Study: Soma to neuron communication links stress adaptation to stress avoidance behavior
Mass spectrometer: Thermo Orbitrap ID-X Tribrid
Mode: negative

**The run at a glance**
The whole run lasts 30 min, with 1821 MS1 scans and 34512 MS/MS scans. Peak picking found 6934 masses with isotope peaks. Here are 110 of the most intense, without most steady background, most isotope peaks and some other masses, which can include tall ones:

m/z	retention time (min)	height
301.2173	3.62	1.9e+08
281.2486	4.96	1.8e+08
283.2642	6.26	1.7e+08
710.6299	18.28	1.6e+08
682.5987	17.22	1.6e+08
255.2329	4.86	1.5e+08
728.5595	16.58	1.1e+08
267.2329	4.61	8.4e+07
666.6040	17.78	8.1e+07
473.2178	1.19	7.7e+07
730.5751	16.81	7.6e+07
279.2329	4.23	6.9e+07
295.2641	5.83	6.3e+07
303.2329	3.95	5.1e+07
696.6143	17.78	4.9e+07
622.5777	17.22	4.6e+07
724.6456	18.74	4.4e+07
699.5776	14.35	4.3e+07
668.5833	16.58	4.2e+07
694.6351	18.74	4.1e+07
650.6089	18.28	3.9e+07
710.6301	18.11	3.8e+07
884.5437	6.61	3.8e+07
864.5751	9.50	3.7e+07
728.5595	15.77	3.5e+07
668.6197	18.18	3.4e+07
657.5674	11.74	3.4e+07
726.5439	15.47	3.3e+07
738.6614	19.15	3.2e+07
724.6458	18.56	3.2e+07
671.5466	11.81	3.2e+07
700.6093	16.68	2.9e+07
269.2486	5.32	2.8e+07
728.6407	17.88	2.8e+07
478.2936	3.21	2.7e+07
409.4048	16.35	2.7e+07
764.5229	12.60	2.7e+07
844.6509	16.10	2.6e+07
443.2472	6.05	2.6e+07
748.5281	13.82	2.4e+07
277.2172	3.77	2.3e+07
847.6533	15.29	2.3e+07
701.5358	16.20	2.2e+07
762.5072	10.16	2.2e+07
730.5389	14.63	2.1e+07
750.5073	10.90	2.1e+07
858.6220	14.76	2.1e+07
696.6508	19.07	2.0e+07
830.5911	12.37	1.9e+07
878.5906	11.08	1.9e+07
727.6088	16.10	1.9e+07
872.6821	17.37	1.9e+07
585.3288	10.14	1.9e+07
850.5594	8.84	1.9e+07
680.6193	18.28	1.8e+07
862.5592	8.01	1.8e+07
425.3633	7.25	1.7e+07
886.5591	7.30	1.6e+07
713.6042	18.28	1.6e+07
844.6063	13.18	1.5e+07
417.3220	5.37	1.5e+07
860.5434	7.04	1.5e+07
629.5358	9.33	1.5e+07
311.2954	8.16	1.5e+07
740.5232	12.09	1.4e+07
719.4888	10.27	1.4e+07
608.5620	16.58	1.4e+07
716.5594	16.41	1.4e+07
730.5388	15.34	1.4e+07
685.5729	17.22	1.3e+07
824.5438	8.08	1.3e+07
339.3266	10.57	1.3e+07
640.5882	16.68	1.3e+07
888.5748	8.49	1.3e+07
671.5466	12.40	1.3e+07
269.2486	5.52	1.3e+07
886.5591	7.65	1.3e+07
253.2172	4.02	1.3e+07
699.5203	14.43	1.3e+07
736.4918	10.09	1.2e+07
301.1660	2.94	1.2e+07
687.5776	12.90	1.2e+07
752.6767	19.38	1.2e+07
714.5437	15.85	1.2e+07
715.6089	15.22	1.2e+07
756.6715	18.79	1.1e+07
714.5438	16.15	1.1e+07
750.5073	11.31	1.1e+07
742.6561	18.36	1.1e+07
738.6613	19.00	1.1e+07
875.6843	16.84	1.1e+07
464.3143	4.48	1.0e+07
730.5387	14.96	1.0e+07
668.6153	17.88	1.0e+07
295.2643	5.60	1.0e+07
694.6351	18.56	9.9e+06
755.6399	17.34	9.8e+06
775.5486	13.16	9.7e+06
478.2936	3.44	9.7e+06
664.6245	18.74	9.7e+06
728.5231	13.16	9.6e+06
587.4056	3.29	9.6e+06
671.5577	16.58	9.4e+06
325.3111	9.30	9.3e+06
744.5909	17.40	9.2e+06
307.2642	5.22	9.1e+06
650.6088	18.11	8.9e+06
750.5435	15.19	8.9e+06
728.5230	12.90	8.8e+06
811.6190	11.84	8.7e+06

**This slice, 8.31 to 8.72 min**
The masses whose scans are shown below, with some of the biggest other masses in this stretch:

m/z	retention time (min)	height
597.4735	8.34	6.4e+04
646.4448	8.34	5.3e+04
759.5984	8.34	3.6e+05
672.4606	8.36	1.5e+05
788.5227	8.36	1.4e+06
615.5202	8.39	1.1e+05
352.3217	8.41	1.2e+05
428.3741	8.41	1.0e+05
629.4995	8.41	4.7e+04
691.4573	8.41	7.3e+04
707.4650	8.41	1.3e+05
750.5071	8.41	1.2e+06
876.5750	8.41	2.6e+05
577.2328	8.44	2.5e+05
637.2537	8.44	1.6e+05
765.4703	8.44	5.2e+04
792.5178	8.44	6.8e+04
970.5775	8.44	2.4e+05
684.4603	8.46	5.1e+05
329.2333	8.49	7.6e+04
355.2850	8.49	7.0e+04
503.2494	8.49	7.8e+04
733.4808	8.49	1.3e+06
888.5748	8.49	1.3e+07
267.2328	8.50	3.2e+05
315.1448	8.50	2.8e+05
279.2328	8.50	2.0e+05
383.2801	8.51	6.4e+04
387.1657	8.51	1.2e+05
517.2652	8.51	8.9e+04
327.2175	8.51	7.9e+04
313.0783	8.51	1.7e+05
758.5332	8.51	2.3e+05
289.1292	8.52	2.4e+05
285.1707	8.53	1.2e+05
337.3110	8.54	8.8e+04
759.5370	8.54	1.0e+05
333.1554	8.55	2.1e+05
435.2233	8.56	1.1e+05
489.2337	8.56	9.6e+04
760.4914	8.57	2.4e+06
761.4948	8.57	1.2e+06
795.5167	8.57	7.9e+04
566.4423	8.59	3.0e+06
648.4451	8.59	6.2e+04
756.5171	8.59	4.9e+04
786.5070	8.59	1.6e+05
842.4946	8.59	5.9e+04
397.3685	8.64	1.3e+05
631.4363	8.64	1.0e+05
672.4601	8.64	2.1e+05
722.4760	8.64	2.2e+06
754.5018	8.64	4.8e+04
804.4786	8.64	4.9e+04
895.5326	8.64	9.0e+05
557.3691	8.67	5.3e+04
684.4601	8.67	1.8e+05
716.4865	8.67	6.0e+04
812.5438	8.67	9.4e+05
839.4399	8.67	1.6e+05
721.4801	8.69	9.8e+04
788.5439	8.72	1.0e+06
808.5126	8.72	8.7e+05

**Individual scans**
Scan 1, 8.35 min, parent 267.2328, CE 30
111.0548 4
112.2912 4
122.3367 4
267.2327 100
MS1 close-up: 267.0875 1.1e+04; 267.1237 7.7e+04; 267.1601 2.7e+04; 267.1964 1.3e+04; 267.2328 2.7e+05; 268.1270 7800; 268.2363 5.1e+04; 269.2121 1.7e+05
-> The ion is C17H31O2-. May be an in-source fragment.

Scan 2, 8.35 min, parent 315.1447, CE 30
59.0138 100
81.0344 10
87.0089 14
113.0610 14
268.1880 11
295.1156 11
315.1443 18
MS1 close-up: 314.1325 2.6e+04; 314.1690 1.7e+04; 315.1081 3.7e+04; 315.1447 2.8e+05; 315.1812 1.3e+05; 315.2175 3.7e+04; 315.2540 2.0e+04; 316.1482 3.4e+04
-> Ion formula probably C15H23O7-. This scan alone may not settle the call.
Fragment ions: 315.1443 C15H23O7- precursor; 113.0610 C6H9O2-; 87.0089 C3H3O3-; 81.0344 C5H5O-; 59.0138 C2H3O2-

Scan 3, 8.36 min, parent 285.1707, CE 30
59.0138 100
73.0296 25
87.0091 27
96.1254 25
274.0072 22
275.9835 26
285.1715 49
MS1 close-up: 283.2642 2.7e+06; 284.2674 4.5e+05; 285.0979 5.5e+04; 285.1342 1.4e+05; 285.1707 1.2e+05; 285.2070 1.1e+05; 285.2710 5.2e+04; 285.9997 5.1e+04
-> Ion formula probably C15H25O5-. This scan alone may not settle the call. The spectrum may be mixed.
Fragment ions: 285.1715 C15H25O5- precursor; 87.0091 C3H3O3-; 73.0296 C3H5O2-; 59.0138 C2H3O2-

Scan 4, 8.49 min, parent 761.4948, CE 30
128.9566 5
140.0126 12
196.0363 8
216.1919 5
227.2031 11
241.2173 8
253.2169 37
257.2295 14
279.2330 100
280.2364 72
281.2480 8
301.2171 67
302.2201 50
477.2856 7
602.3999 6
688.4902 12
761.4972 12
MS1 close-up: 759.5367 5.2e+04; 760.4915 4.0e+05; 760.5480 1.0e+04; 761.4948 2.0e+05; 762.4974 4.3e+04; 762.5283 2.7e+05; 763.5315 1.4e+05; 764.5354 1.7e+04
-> [M-H]- of PE 38:7, C43H72NO8P. What was isolated is the M+1 isotope of that ion.

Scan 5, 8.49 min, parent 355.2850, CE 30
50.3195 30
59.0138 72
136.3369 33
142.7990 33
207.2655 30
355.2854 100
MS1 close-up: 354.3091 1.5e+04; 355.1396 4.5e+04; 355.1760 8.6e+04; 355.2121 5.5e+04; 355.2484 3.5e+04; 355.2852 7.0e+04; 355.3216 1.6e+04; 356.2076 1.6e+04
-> The ion is C21H39O4-. This scan alone may not settle the call. The spectrum may be mixed.

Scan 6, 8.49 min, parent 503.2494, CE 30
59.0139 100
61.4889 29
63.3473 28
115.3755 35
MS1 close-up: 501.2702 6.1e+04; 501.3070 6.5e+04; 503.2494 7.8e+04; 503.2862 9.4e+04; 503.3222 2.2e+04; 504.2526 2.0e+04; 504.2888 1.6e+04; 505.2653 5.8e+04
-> Ion formula probably C24H39O11-. Another ion of the same compound would help confirm this. The spectrum may be mixed.
Fragment ions: 59.0139 C2H3O2-

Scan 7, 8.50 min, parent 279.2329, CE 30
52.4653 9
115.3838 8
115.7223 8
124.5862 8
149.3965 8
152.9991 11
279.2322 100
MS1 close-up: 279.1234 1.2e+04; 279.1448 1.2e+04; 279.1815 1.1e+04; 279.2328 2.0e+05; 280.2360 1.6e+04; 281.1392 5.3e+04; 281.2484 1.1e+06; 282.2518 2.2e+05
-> The ion is C18H31O2-. May be an in-source fragment.

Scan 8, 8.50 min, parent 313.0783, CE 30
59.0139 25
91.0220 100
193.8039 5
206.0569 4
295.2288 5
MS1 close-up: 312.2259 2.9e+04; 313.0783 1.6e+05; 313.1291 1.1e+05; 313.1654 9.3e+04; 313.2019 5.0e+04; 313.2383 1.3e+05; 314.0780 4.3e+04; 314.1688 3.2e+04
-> Formula candidates: C11H21O6S2- 0.29. The spectrum may be mixed.

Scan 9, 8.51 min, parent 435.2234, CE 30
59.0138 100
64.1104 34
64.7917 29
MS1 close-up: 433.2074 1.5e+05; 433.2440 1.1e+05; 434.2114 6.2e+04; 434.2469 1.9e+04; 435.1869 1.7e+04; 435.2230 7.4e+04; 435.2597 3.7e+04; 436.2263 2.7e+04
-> Ion formula probably C20H35O10-. This scan alone may not settle the call.
Fragment ions: 59.0138 C2H3O2-

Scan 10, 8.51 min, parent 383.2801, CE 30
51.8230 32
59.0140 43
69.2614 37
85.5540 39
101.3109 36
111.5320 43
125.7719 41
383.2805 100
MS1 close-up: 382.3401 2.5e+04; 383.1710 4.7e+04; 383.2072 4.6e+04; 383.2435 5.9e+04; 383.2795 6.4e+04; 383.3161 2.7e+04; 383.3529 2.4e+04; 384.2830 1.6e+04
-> The ion is C22H39O5-. This scan alone may not settle the call. Much of the strong signal is not assigned to this ion. The spectrum may be mixed.

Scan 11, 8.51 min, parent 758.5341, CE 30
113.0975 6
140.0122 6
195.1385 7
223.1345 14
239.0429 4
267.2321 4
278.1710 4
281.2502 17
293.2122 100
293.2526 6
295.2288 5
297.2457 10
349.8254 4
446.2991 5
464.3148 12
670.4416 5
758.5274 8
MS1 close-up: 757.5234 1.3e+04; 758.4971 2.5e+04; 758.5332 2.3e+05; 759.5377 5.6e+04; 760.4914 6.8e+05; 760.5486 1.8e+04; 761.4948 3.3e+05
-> Tentatively the lipid PE O-36:3;O2 (C41H78NO9P, [M-H]-).
Fragment ions: 758.5274 C41H77NO9P- precursor; 464.3148 C23H47NO6P-; 295.2288 C18H31O3-; 293.2122 C18H29O3-; 267.2321 C17H31O2-; 223.1345 C13H19O3-; 195.1385 C12H19O2-; 140.0122 C2H7NO4P-; 113.0975 C7H13O-

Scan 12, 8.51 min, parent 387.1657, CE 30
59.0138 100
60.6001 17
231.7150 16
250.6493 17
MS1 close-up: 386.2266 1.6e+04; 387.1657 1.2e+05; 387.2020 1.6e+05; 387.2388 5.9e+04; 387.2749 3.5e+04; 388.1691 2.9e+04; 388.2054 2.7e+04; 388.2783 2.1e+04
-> The ion is C18H27O9-. This scan alone may not settle the call. The spectrum may be mixed.
Fragment ions: 59.0138 C2H3O2-

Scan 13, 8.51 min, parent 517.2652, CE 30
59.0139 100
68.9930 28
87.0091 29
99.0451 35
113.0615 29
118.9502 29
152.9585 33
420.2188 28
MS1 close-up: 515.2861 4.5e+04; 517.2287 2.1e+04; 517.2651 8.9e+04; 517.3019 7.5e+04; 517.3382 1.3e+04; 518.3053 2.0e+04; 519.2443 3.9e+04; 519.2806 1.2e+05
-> Ion formula probably C25H41O11-. This scan alone may not settle the call. The spectrum may be mixed.
Fragment ions: 113.0615 C6H9O2-; 99.0451 C5H7O2-; 87.0091 C3H3O3-; 59.0139 C2H3O2-

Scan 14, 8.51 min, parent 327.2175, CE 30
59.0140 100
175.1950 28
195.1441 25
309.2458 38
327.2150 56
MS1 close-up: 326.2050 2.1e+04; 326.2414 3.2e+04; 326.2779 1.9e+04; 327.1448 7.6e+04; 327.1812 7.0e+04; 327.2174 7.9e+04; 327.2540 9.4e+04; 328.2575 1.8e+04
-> Ion formula probably C18H31O5-. The spectrum may be mixed.
Fragment ions: 327.2150 C18H31O5- precursor; 59.0140 C2H3O2-

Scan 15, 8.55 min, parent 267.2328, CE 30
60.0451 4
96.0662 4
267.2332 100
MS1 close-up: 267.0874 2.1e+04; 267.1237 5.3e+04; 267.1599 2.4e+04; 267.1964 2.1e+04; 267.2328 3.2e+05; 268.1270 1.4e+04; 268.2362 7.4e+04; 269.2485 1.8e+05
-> The ion is C17H31O2-. May be an in-source fragment.

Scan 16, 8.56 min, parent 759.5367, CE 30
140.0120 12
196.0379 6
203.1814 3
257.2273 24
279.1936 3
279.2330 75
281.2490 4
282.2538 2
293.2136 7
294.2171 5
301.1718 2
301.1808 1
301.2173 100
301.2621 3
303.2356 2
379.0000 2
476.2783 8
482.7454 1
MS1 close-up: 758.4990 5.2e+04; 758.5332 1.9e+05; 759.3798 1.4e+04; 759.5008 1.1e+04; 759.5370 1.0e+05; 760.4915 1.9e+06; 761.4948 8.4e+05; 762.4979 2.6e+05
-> Tentatively the lipid PE O-36:3;O2 (C41H78NO9P, [M-H]-). What was isolated is the M+1 isotope of that ion.

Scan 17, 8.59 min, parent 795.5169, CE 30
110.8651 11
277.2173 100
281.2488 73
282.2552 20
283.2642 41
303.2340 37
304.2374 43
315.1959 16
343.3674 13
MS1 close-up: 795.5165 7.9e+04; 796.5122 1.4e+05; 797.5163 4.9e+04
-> C44H76O10P-; most likely C44H77O10P as [M-H]-. No structure assigned.
Fragment ions: 315.1959 C20H27O3-; 283.2642 C18H35O2-; 281.2488 C18H33O2-; 277.2173 C18H29O2-

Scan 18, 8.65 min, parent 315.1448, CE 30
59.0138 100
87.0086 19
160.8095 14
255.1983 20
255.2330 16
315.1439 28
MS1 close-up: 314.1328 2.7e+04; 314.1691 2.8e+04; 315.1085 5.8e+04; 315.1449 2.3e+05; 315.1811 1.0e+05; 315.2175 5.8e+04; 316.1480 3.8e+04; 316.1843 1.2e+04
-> Ion formula probably C15H23O7-. The spectrum may be mixed.
Fragment ions: 315.1439 C15H23O7- precursor; 87.0086 C3H3O3-; 59.0138 C2H3O2-

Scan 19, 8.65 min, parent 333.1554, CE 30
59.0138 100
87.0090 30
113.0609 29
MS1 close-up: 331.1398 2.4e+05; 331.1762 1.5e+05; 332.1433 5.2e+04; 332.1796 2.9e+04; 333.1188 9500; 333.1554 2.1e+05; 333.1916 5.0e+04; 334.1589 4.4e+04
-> Ion formula probably C15H25O8-.
Fragment ions: 113.0609 C6H9O2-; 87.0090 C3H3O3-; 59.0138 C2H3O2-

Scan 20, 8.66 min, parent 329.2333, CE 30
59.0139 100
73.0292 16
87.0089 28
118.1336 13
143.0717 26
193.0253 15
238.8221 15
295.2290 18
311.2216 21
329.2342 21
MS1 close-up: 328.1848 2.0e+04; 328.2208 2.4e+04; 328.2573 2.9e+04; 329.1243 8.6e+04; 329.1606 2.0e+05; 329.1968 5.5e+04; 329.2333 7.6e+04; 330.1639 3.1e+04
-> Ion formula probably C18H33O5-. The spectrum may be mixed.
Fragment ions: 329.2342 C18H33O5- precursor; 143.0717 C7H11O3-; 87.0089 C3H3O3-; 73.0292 C3H5O2-; 59.0139 C2H3O2-

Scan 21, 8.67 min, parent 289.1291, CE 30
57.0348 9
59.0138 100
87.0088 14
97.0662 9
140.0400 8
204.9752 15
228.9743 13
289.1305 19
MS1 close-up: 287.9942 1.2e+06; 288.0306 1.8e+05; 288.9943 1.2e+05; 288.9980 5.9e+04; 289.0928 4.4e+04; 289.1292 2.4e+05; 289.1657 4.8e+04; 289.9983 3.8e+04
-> Ion formula probably C13H21O7-. The spectrum may be mixed.
Fragment ions: 289.1305 C13H21O7- precursor; 97.0662 C6H9O-; 87.0088 C3H3O3-; 59.0138 C2H3O2-; 57.0348 C3H5O-

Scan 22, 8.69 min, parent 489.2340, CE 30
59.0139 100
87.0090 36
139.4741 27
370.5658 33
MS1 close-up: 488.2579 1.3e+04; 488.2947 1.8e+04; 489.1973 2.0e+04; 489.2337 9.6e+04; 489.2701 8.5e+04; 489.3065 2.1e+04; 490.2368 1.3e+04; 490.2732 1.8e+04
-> Ion formula probably C23H37O11-. Another ion of the same compound would help confirm this. The spectrum may be mixed.
Fragment ions: 87.0090 C3H3O3-; 59.0139 C2H3O2-

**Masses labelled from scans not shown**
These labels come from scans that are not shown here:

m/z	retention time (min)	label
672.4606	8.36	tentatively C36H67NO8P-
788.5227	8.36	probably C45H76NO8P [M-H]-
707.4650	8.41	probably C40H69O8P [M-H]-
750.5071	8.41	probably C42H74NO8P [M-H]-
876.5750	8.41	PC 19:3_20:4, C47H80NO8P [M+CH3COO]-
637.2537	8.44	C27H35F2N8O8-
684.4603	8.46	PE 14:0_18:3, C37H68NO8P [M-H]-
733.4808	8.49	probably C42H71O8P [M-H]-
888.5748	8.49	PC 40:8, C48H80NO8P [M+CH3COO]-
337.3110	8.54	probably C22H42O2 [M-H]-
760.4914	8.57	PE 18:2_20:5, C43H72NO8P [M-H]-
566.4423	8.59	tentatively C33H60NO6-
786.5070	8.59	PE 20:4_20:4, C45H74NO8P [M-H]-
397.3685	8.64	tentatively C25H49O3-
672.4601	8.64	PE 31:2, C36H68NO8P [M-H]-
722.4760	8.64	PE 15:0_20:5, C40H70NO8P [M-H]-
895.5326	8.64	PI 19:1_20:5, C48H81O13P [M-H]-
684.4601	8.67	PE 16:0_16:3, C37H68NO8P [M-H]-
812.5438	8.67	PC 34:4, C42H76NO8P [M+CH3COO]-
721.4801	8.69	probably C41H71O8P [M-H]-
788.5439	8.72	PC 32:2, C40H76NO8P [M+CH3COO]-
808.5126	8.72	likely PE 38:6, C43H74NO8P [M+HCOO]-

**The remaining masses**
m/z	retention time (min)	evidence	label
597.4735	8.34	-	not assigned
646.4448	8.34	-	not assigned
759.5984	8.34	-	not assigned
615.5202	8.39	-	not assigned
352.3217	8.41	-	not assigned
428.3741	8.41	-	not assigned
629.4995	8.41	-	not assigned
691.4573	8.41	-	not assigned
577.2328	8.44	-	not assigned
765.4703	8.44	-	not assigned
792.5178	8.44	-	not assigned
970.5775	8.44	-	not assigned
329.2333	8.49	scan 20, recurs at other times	tentatively C18H33O5- (the spectrum may be mixed) (perhaps background, or a peak's tail)
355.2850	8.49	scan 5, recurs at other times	probably C21H39O4- (the spectrum may be mixed) (perhaps background, or a peak's tail)
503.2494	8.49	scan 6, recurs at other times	tentatively C24H39O11- (the spectrum may be mixed) (perhaps background, or a peak's tail)
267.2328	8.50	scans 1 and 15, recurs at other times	probably C17H31O2- (perhaps background, or a peak's tail)
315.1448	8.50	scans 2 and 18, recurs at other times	tentatively C15H23O7- (perhaps background, or a peak's tail)
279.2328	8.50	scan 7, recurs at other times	probably C18H31O2- (perhaps background, or a peak's tail)
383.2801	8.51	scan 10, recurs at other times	probably C22H39O5- (the spectrum may be mixed) (perhaps background, or a peak's tail)
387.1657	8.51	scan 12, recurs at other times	probably C18H27O9- (the spectrum may be mixed) (perhaps background, or a peak's tail)
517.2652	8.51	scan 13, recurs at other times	tentatively C25H41O11- (the spectrum may be mixed) (perhaps background, or a peak's tail)
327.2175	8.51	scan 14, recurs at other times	tentatively C18H31O5- (the spectrum may be mixed) (perhaps background, or a peak's tail)
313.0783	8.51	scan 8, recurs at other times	not assigned (perhaps background, or a peak's tail)
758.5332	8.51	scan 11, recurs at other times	tentatively PE O-36:3;O2, C41H78NO9P [M-H]- (perhaps background, or a peak's tail)
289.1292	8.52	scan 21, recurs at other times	tentatively C13H21O7- (the spectrum may be mixed) (perhaps background, or a peak's tail)
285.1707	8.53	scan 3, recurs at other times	tentatively C15H25O5- (the spectrum may be mixed) (perhaps background, or a peak's tail)
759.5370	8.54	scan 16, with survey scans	probably an isotope peak of 758.5332
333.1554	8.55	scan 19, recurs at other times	tentatively C15H25O8- (perhaps background, or a peak's tail)
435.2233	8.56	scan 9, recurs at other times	tentatively C20H35O10- (perhaps background, or a peak's tail)
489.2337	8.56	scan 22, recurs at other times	tentatively C23H37O11- (the spectrum may be mixed) (perhaps background, or a peak's tail)
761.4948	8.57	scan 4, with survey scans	probably an isotope peak of 760.4914
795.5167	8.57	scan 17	probably C44H77O10P [M-H]-
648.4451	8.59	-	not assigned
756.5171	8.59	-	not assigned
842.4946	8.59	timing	probably [M-H+CH3COONa]- of the molecule that gives 760.4914 (PE 18:2_20:5)
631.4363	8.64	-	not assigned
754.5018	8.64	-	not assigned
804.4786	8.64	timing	probably [M-H+CH3COONa]- of the molecule that gives 722.4760 (PE 15:0_20:5)
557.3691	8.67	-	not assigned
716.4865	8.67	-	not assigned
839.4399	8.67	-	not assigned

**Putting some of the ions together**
- At 8.57 min, 2 masses probably come from one molecule, PE 18:2_20:5 (C43H72NO8P): 760.4914 [M-H]- and 842.4946 [M-H+CH3COONa]-.
- At 8.64 min, 2 masses probably come from one molecule, PE 15:0_20:5 (C40H70NO8P): 722.4760 [M-H]- and 804.4786 [M-H+CH3COONa]-.